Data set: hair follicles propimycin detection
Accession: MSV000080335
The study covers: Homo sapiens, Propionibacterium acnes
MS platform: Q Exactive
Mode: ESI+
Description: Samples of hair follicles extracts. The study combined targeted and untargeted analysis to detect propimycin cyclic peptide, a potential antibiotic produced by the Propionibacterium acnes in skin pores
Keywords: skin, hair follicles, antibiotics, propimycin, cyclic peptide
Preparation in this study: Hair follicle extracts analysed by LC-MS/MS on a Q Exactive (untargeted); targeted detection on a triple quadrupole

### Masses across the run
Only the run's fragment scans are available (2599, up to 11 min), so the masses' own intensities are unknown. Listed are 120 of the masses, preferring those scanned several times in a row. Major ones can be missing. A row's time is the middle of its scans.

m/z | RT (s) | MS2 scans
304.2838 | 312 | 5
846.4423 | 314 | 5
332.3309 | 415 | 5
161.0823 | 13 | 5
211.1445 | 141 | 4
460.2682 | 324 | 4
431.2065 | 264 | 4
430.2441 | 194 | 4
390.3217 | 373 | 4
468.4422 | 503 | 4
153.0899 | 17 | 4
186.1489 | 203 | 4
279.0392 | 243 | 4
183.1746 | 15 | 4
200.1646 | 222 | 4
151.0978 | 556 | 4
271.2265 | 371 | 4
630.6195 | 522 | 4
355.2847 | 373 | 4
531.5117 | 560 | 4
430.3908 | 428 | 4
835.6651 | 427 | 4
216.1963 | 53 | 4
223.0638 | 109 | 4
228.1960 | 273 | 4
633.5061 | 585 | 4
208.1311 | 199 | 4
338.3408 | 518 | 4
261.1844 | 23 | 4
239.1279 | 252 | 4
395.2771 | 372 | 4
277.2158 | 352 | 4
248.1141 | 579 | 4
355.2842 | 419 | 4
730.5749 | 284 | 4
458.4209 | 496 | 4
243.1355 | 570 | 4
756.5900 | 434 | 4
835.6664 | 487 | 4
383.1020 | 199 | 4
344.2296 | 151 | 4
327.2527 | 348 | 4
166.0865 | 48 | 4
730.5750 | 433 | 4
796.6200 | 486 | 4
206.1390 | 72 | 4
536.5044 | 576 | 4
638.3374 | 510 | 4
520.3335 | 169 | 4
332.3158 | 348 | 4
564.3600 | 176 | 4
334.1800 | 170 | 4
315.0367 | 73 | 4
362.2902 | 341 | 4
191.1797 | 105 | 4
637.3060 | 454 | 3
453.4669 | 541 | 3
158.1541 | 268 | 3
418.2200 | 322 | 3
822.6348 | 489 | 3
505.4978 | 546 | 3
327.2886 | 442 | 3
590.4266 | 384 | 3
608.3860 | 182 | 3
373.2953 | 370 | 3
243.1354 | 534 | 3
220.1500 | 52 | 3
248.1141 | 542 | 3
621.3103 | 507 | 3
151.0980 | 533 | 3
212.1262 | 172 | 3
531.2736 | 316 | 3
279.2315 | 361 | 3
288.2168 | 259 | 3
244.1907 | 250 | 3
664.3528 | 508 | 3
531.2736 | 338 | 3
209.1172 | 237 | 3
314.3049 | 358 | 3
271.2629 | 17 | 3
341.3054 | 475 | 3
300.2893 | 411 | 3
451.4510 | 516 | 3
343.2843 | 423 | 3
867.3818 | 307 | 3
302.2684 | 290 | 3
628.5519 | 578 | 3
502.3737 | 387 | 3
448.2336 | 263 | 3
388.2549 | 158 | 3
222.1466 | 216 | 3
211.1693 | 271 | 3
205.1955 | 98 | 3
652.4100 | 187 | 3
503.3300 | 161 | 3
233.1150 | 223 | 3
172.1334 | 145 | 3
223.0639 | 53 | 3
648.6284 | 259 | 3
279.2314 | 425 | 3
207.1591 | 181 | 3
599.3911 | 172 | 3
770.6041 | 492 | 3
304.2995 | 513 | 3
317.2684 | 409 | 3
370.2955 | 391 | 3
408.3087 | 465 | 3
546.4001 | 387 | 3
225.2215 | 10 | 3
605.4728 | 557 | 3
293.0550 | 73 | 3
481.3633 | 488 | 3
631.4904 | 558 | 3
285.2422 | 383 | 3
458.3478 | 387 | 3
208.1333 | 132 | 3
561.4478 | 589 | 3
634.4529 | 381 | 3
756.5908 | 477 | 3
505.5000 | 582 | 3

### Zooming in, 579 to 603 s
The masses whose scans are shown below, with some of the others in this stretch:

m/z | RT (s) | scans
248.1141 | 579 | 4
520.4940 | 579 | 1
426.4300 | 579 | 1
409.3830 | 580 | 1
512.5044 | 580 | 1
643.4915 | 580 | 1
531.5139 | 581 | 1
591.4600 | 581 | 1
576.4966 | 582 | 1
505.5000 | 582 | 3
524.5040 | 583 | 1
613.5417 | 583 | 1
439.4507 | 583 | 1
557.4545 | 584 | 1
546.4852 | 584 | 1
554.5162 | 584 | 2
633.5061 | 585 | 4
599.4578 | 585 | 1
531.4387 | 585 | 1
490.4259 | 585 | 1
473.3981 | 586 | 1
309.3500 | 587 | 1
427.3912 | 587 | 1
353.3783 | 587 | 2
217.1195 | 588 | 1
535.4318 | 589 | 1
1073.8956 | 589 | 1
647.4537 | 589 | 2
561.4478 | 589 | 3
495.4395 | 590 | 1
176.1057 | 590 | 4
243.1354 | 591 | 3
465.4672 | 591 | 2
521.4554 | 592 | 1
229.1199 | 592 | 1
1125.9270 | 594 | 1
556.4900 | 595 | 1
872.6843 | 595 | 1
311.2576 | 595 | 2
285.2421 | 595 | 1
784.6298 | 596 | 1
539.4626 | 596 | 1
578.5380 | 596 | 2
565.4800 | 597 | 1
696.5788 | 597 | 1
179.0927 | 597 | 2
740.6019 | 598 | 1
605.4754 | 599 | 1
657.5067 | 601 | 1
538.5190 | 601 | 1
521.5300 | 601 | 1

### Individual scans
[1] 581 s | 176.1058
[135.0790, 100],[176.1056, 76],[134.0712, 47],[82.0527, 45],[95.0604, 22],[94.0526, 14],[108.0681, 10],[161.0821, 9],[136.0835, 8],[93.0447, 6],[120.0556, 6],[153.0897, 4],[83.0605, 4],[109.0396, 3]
Ion formula probably C11H14NO+. This spectrum alone may not be enough to confirm it.

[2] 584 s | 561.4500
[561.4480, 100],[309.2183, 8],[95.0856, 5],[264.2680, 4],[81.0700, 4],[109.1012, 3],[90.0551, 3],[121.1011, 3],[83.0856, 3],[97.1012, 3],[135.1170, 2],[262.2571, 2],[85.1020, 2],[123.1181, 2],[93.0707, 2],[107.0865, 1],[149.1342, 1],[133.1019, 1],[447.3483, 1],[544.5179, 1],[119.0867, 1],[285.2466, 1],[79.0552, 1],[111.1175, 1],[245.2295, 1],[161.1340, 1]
Ion formula probably C33H62NaO5+.
Annotated peaks:
  561.4480 = C33H62NaO5+ (precursor)
  133.1019 = C10H13+
  111.1175 = C8H15+
  109.1012 = C8H13+
  107.0865 = C8H11+
  97.1012 = C7H13+
  95.0856 = C7H11+
  93.0707 = C7H9+
  85.1020 = C6H13+
  83.0856 = C6H11+
  81.0700 = C6H9+
  79.0552 = C6H7+

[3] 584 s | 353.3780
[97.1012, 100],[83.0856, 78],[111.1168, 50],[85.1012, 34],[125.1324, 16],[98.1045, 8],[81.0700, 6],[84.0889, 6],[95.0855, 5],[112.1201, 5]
Likely formula C24H48O ([M+H]+, ion C24H49O+).
Annotated peaks:
  125.1324 = C9H17+
  111.1168 = C8H15+
  97.1012 = C7H13+
  95.0855 = C7H11+
  85.1012 = C6H13+
  83.0856 = C6H11+
  81.0700 = C6H9+

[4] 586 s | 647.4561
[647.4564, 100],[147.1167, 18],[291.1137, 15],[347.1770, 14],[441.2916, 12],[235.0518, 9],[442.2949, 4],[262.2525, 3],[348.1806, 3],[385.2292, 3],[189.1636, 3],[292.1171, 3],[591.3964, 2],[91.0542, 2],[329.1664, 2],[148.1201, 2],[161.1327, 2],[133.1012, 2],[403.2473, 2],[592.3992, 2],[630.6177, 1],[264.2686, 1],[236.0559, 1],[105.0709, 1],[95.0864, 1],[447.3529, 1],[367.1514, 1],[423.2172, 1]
[M+H]+ of C42H63O3P; best candidate, uncertain: Irgafos 168, CC(C)(C)c1ccc(OP(Oc2ccc(C(C)(C)C)cc2C(C)(C)C)Oc2ccc(C(C)(C)C)cc2C(C)(C)C)c(C(C)(C)C)c1. Likely class: Benzene and substituted derivatives.
Candidates for C42H63O3P [M+H]+, with the chance of each:
  Irgafos 168, CC(C)(C)c1ccc(OP(Oc2ccc(C(C)(C)C)cc2C(C)(C)C)Oc2ccc(C(C)(C)C)cc2C(C)(C)C)c(C(C)(C)C)c1: 0.60
  tris(3,5-ditert-butylphenyl) phosphite, CC(C)(C)c1cc(OP(Oc2cc(C(C)(C)C)cc(C(C)(C)C)c2)Oc2cc(C(C)(C)C)cc(C(C)(C)C)c2)cc(C(C)(C)C)c1: 0.04
  other: 0.36
Annotated peaks:
  647.4564 = C42H64O3P+ (precursor)
  591.3964 = C38H56O3P+
  347.1770 = C20H28O3P+
  291.1137 = C16H20O3P+
  235.0518 = C12H12O3P+
  189.1636 = C14H21+
  161.1327 = C12H17+
  147.1167 = C11H15+
  133.1012 = C10H13+
  95.0864 = C7H11+
  91.0542 = C7H7+

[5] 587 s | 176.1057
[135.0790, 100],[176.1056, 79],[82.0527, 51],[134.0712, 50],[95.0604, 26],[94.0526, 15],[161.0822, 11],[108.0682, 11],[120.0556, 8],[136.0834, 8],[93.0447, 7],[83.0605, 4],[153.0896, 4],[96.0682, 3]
Ion formula probably C11H14NO+. This spectrum alone may not be enough to confirm it.

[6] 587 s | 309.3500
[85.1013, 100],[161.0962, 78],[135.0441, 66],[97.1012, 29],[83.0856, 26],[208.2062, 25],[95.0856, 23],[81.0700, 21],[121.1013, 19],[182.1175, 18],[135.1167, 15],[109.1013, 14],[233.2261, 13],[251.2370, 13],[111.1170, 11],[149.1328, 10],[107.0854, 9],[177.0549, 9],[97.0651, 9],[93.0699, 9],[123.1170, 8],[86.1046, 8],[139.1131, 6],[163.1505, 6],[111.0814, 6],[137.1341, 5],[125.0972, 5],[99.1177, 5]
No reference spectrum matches. No formula scored well. Fragments with one fitting formula: 111.1170 C8H15+, 109.1013 C8H13+, 107.0854 C8H11+, 99.1177 C7H15+, 97.1012 C7H13+, 97.0651 C6H9O+, 95.0856 C7H11+, 93.0699 C7H9+, 85.1013 C6H13+, 83.0856 C6H11+, 81.0700 C6H9+.

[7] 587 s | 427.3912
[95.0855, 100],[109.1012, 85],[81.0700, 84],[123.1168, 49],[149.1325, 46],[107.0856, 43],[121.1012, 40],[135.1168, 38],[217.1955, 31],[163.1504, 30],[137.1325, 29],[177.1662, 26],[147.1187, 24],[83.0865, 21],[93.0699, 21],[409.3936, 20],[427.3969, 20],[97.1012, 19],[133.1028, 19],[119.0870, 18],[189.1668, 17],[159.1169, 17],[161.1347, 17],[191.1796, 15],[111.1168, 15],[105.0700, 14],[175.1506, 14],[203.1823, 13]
Ion formula probably C30H51O+. Another ion of the same compound would help confirm this.
Annotated peaks:
  427.3969 = C30H51O+ (precursor)
  217.1955 = C16H25+
  191.1796 = C14H23+
  159.1169 = C12H15+
  149.1325 = C11H17+
  137.1325 = C10H17+
  111.1168 = C8H15+
  109.1012 = C8H13+
  107.0856 = C8H11+
  105.0700 = C8H9+
  97.1012 = C7H13+
  95.0855 = C7H11+
  93.0699 = C7H9+
  83.0865 = C6H11+
  81.0700 = C6H9+

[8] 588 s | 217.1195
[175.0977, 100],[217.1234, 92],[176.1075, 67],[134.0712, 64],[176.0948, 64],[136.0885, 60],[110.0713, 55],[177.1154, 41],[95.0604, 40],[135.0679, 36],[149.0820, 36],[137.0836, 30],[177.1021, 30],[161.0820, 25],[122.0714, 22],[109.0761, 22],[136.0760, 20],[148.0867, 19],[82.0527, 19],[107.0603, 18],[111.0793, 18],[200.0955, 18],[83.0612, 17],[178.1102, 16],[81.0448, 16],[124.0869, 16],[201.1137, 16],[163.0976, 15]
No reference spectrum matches. No formula scored well. Fragments with one fitting formula: 148.0867 C8H10N3+, 109.0761 C6H9N2+, 95.0604 C5H7N2+, 83.0612 C4H7N2+, 81.0448 C4H5N2+.

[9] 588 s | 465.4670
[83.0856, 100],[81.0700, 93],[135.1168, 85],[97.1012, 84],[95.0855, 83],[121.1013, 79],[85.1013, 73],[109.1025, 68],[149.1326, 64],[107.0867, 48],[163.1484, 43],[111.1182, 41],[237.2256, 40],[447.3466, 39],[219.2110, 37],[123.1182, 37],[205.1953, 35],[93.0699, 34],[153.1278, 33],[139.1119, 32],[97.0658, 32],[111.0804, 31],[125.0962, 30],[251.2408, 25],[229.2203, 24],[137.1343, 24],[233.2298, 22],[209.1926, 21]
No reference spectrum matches. Formula candidates: C31H61O2+, score 0.39. Fragments with one fitting formula: 163.1484 C12H19+, 153.1278 C10H17O+, 149.1326 C11H17+, 97.1012 C7H13+, 95.0855 C7H11+, 93.0699 C7H9+, 85.1013 C6H13+, 83.0856 C6H11+, 81.0700 C6H9+.

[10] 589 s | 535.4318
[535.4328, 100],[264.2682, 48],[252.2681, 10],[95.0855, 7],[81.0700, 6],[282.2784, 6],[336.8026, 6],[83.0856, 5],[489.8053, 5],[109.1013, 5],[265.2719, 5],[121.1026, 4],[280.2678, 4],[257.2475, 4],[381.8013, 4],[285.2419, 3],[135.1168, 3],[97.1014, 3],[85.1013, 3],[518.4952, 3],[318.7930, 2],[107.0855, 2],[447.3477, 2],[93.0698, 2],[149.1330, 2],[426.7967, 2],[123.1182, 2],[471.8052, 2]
Ion formula probably C31H60NaO5+. Another ion of the same compound would help confirm this.

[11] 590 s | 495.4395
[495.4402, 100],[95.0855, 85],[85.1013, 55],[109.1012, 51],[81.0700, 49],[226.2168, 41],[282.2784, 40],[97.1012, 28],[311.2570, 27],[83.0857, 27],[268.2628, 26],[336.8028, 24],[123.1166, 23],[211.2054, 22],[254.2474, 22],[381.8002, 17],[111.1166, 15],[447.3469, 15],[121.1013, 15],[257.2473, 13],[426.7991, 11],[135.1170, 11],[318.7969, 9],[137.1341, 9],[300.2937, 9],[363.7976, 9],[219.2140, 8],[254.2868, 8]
Ion formula probably C31H59O4+.
Annotated peaks:
  495.4402 = C31H59O4+ (precursor)
  311.2570 = C19H35O3+
  257.2473 = C16H33O2+
  211.2054 = C14H27O+
  111.1166 = C8H15+
  109.1012 = C8H13+
  97.1012 = C7H13+
  95.0855 = C7H11+
  85.1013 = C6H13+
  83.0857 = C6H11+
  81.0700 = C6H9+

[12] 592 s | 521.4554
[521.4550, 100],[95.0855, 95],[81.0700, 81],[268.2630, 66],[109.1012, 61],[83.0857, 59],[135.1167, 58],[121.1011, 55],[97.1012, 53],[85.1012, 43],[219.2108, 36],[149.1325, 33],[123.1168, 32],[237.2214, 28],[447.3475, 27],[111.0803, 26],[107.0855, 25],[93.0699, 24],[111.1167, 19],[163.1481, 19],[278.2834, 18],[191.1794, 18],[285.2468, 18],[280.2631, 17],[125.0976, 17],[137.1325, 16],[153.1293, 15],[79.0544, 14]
Ion formula probably C33H61O4+.
Annotated peaks:
  521.4550 = C33H61O4+ (precursor)
  237.2214 = C16H29O+
  219.2108 = C16H27+
  191.1794 = C14H23+
  163.1481 = C12H19+
  149.1325 = C11H17+
  137.1325 = C10H17+
  111.1167 = C8H15+
  111.0803 = C7H11O+
  109.1012 = C8H13+
  107.0855 = C8H11+
  97.1012 = C7H13+
  95.0855 = C7H11+
  93.0699 = C7H9+
  85.1012 = C6H13+
  83.0857 = C6H11+
  81.0700 = C6H9+
  79.0544 = C6H7+

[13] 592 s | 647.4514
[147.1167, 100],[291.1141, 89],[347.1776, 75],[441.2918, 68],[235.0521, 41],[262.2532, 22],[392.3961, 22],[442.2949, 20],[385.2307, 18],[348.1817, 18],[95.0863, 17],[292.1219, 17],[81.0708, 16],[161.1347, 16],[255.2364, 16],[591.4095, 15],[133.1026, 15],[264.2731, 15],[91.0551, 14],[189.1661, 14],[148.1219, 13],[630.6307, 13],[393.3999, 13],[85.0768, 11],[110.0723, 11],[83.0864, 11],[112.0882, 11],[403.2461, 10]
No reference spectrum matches. No formula scored well. Fragments with one fitting formula: 147.1167 C11H15+, 95.0863 C7H11+, 91.0551 C7H7+, 85.0768 C4H9N2+, 83.0864 C6H11+, 81.0708 C6H9+.

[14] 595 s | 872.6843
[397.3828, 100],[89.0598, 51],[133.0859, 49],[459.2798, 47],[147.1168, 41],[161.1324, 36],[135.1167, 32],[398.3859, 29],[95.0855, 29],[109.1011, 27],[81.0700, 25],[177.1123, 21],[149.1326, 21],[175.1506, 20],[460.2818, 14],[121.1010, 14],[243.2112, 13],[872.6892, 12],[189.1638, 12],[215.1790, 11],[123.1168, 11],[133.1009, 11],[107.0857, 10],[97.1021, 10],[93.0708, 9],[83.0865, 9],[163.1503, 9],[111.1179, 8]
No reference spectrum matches. No formula scored well. Fragments with one fitting formula: 161.1324 C12H17+, 149.1326 C11H17+, 147.1168 C11H15+, 133.1009 C10H13+, 109.1011 C8H13+, 107.0857 C8H11+, 97.1021 C7H13+, 95.0855 C7H11+, 93.0708 C7H9+, 89.0598 C4H9O2+, 83.0865 C6H11+, 81.0700 C6H9+. Commonly read as 89.0598 (polyethylene glycol unit), though other structures fit.

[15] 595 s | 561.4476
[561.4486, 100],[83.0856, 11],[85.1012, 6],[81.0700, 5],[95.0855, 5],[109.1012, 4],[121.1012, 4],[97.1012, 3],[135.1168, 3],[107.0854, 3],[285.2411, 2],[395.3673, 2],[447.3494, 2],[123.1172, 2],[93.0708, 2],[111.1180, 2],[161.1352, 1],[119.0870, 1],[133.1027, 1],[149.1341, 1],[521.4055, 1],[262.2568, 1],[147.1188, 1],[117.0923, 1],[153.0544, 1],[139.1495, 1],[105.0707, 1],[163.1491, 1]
Ion formula probably C33H62NaO5+.
Annotated peaks:
  561.4486 = C33H62NaO5+ (precursor)
  285.2411 = C17H33O3+
  163.1491 = C12H19+
  153.0544 = C8H9O3+
  109.1012 = C8H13+
  107.0854 = C8H11+
  105.0707 = C8H9+
  97.1012 = C7H13+
  95.0855 = C7H11+
  93.0708 = C7H9+
  85.1012 = C6H13+
  83.0856 = C6H11+
  81.0700 = C6H9+

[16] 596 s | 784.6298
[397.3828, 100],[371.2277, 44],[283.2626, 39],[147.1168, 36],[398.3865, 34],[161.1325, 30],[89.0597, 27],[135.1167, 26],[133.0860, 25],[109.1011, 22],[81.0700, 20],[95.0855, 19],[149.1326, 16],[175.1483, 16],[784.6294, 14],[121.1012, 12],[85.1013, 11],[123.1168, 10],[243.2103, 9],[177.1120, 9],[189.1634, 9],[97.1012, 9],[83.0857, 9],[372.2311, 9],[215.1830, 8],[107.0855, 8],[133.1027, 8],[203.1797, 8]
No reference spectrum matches. No formula scored well. Fragments with one fitting formula: 161.1325 C12H17+, 149.1326 C11H17+, 147.1168 C11H15+, 109.1011 C8H13+, 107.0855 C8H11+, 97.1012 C7H13+, 95.0855 C7H11+, 89.0597 C4H9O2+, 85.1013 C6H13+, 83.0857 C6H11+, 81.0700 C6H9+. Commonly read as 89.0597 (polyethylene glycol unit), though other structures fit.

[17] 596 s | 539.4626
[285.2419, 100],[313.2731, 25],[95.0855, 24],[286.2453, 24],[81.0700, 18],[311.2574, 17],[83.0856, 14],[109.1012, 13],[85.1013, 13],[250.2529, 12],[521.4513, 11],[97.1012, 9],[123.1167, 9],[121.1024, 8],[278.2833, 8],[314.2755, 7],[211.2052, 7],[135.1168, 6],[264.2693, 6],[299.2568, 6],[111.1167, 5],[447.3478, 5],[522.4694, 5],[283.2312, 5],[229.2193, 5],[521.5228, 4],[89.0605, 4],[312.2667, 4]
Likely formula C33H62O5 ([M+H]+, ion C33H63O5+).
Annotated peaks:
  313.2731 = C19H37O3+
  311.2574 = C19H35O3+
  299.2568 = C18H35O3+
  285.2419 = C17H33O3+
  211.2052 = C14H27O+
  111.1167 = C8H15+
  109.1012 = C8H13+
  97.1012 = C7H13+
  95.0855 = C7H11+
  85.1013 = C6H13+
  83.0856 = C6H11+
  81.0700 = C6H9+

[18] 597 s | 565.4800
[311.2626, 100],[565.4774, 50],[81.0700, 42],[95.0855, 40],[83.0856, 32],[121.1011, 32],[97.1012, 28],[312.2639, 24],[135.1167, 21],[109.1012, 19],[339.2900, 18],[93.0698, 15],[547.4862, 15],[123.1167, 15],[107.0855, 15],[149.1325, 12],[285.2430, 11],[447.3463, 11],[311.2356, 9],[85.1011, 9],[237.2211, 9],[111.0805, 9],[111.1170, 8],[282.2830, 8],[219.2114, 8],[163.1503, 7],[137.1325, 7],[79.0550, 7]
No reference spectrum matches. No formula scored well. Fragments with one fitting formula: 149.1325 C11H17+, 137.1325 C10H17+, 111.1170 C8H15+, 109.1012 C8H13+, 107.0855 C8H11+, 97.1012 C7H13+, 95.0855 C7H11+, 93.0698 C7H9+, 85.1011 C6H13+, 83.0856 C6H11+, 81.0700 C6H9+, 79.0550 C6H7+.

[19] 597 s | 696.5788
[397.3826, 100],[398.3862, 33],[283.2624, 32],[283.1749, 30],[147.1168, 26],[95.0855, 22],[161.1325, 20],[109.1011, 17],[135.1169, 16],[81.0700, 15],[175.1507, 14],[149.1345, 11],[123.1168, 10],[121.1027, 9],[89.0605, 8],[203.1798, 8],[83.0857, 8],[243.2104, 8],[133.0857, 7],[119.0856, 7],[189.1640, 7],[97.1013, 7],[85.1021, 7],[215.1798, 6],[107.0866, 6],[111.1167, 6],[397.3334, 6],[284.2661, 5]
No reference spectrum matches. No formula scored well. Fragments with one fitting formula: 161.1325 C12H17+, 147.1168 C11H15+, 119.0856 C9H11+, 111.1167 C8H15+, 109.1011 C8H13+, 97.1013 C7H13+, 95.0855 C7H11+, 89.0605 C4H9O2+, 85.1021 C6H13+, 83.0857 C6H11+, 81.0700 C6H9+.

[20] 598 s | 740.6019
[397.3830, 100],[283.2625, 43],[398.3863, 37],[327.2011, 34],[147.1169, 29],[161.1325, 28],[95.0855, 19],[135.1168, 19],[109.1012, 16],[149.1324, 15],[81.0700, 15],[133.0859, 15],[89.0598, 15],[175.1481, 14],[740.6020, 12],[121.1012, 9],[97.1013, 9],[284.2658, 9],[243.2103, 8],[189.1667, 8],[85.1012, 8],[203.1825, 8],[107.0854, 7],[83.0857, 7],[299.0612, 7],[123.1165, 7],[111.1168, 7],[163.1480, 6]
Likely formula C43H78O8 ([M+NH4]+, ion C43H82NO8+).
Candidates for C43H78O8 [M+NH4]+, with the chance of each:
  CCC(CCC(C)C1CCC2C3CC=C4CC(OCCOCCOCCOCCOCCOCCOCCO)CCC4(C)C3CCC12C)C(C)C (in silico): 0.17
  other: 0.83
Annotated peaks:
  740.6020 = C43H82NO8+ (precursor)
  397.3830 = C29H49+
  327.2011 = C14H31O8+
  283.2625 = C18H35O2+
  243.2103 = C18H27+
  175.1481 = C13H19+
  163.1480 = C12H19+
  161.1325 = C12H17+
  149.1324 = C11H17+
  147.1169 = C11H15+
  111.1168 = C8H15+
  109.1012 = C8H13+
  107.0854 = C8H11+
  97.1013 = C7H13+
  95.0855 = C7H11+
  85.1012 = C6H13+
  83.0857 = C6H11+
  81.0700 = C6H9+

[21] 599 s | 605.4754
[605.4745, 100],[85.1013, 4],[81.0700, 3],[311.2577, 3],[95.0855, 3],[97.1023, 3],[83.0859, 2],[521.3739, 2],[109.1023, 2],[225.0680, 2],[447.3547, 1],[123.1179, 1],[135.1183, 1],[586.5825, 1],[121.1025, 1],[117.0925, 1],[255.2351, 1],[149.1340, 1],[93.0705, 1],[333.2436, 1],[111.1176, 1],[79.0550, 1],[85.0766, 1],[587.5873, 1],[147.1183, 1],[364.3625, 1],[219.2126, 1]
Ion formula probably C35H66NaO6+.

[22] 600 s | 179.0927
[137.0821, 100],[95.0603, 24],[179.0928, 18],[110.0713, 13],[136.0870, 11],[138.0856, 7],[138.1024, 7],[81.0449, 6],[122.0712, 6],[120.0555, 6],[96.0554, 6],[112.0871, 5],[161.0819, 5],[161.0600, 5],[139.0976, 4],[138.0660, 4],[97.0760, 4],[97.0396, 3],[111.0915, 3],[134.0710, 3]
Likely formula C8H10N4O ([M+H]+, ion C8H11N4O+).
Annotated peaks:
  179.0928 = C8H11N4O+ (precursor)
  161.0819 = C8H9N4+
  138.0660 = C6H8N3O+
  137.0821 = C6H9N4+
  136.0870 = C7H10N3+
  122.0712 = C6H8N3+
  120.0555 = C6H6N3+
  112.0871 = C5H10N3+
  110.0713 = C5H8N3+
  97.0760 = C5H9N2+
  96.0554 = C4H6N3+
  95.0603 = C5H7N2+
  81.0449 = C4H5N2+

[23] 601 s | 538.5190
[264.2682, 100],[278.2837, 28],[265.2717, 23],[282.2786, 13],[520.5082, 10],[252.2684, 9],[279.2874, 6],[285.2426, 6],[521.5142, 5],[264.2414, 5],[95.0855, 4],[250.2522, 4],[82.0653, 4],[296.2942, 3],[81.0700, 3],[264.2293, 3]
The fragments point to ceramide: Cer 18:1;O2/16:0, C34H67NO3, [M+H]+.
Annotated peaks:
  520.5082 = C34H66NO2+
  285.2426 = C17H33O3+
  282.2786 = C18H36NO+
  278.2837 = C19H36N+
  264.2682 = C18H34N+
  252.2684 = C17H34N+
  95.0855 = C7H11+

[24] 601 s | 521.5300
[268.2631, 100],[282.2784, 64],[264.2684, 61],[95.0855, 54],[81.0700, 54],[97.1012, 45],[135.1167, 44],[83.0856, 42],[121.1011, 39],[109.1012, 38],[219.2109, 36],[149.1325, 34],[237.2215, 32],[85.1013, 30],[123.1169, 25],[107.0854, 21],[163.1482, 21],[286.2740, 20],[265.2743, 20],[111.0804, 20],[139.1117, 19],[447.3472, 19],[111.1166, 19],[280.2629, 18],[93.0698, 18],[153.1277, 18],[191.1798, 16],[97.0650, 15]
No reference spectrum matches. No formula scored well. Fragments with one fitting formula: 163.1482 C12H19+, 153.1277 C10H17O+, 149.1325 C11H17+, 111.1166 C8H15+, 109.1012 C8H13+, 107.0854 C8H11+, 97.1012 C7H13+, 95.0855 C7H11+, 93.0698 C7H9+, 85.1013 C6H13+, 83.0856 C6H11+, 81.0700 C6H9+.

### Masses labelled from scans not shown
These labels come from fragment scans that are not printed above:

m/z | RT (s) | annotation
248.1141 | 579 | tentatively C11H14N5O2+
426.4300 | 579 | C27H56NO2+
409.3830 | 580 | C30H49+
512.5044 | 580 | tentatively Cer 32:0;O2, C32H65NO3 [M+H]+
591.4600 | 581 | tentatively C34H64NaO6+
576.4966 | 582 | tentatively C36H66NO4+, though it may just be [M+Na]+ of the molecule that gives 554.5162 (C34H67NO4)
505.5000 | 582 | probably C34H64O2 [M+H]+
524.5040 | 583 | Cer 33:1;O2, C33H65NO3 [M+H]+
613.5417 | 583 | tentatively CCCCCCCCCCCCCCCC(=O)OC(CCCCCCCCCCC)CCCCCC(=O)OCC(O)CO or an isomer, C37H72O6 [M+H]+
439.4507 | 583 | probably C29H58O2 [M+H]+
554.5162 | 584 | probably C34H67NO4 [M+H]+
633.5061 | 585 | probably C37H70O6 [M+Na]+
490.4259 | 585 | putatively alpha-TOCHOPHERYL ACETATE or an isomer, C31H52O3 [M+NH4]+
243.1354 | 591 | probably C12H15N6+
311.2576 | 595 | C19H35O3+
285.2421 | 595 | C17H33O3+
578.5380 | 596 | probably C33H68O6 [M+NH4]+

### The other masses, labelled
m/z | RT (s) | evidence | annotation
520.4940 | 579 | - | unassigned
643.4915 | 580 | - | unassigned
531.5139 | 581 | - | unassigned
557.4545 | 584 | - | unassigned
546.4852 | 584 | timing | probably [M+Na]+ of the molecule that gives 524.5040 (Cer 33:1;O2)
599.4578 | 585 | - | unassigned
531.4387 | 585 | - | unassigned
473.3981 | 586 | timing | probably [M+H]+ of the molecule that gives 490.4259 (putatively alpha-TOCHOPHERYL ACETATE or an isomer)
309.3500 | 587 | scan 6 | unassigned
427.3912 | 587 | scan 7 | tentatively C30H51O+
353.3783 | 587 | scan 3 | probably C24H48O [M+H]+
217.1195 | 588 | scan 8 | unassigned
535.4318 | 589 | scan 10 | tentatively C31H60NaO5+
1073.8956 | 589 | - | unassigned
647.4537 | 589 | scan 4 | tentatively Irgafos 168, C42H63O3P [M+H]+, usually a lab contaminant
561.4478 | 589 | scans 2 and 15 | tentatively C33H62NaO5+
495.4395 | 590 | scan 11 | tentatively C31H59O4+
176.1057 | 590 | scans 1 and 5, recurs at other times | tentatively C11H14NO+ (perhaps background, or a peak's tail)
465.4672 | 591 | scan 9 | unassigned
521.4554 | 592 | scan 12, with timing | probably [M+H-H2O]+ of the molecule that gives 539.4626 (C33H62O5)
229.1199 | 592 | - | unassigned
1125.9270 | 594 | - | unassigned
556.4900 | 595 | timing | probably [M+NH4]+ of the molecule that gives 539.4626 (C33H62O5)
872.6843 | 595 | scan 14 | unassigned
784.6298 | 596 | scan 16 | unassigned
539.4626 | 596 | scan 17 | probably C33H62O5 [M+H]+
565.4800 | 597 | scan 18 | unassigned
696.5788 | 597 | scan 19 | unassigned
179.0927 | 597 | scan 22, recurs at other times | probably C8H10N4O [M+H]+ (perhaps background, or a peak's tail)
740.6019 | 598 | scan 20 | probably C43H78O8 [M+NH4]+
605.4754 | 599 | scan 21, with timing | tentatively C35H66NaO6+, though it may just be [M+2Na-H]+ of the molecule that gives 578.5380 (C33H68O6)
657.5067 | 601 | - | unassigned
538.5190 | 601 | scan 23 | Cer 18:1;O2/16:0, C34H67NO3 [M+H]+
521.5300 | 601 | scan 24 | unassigned

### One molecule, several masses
- At 583 s, 2 masses probably come from one molecule, Cer 33:1;O2 (C33H65NO3): 524.5040 [M+H]+ and 546.4852 [M+Na]+.
- At 585 s, 2 masses probably come from one molecule, putatively alpha-TOCHOPHERYL ACETATE or an isomer (C31H52O3): 490.4259 [M+NH4]+ and 473.3981 [M+H]+.
- At 596 s, 3 masses probably come from one molecule, C33H62O5: 539.4626 [M+H]+, 556.4900 [M+NH4]+ and 521.4554 [M+H-H2O]+.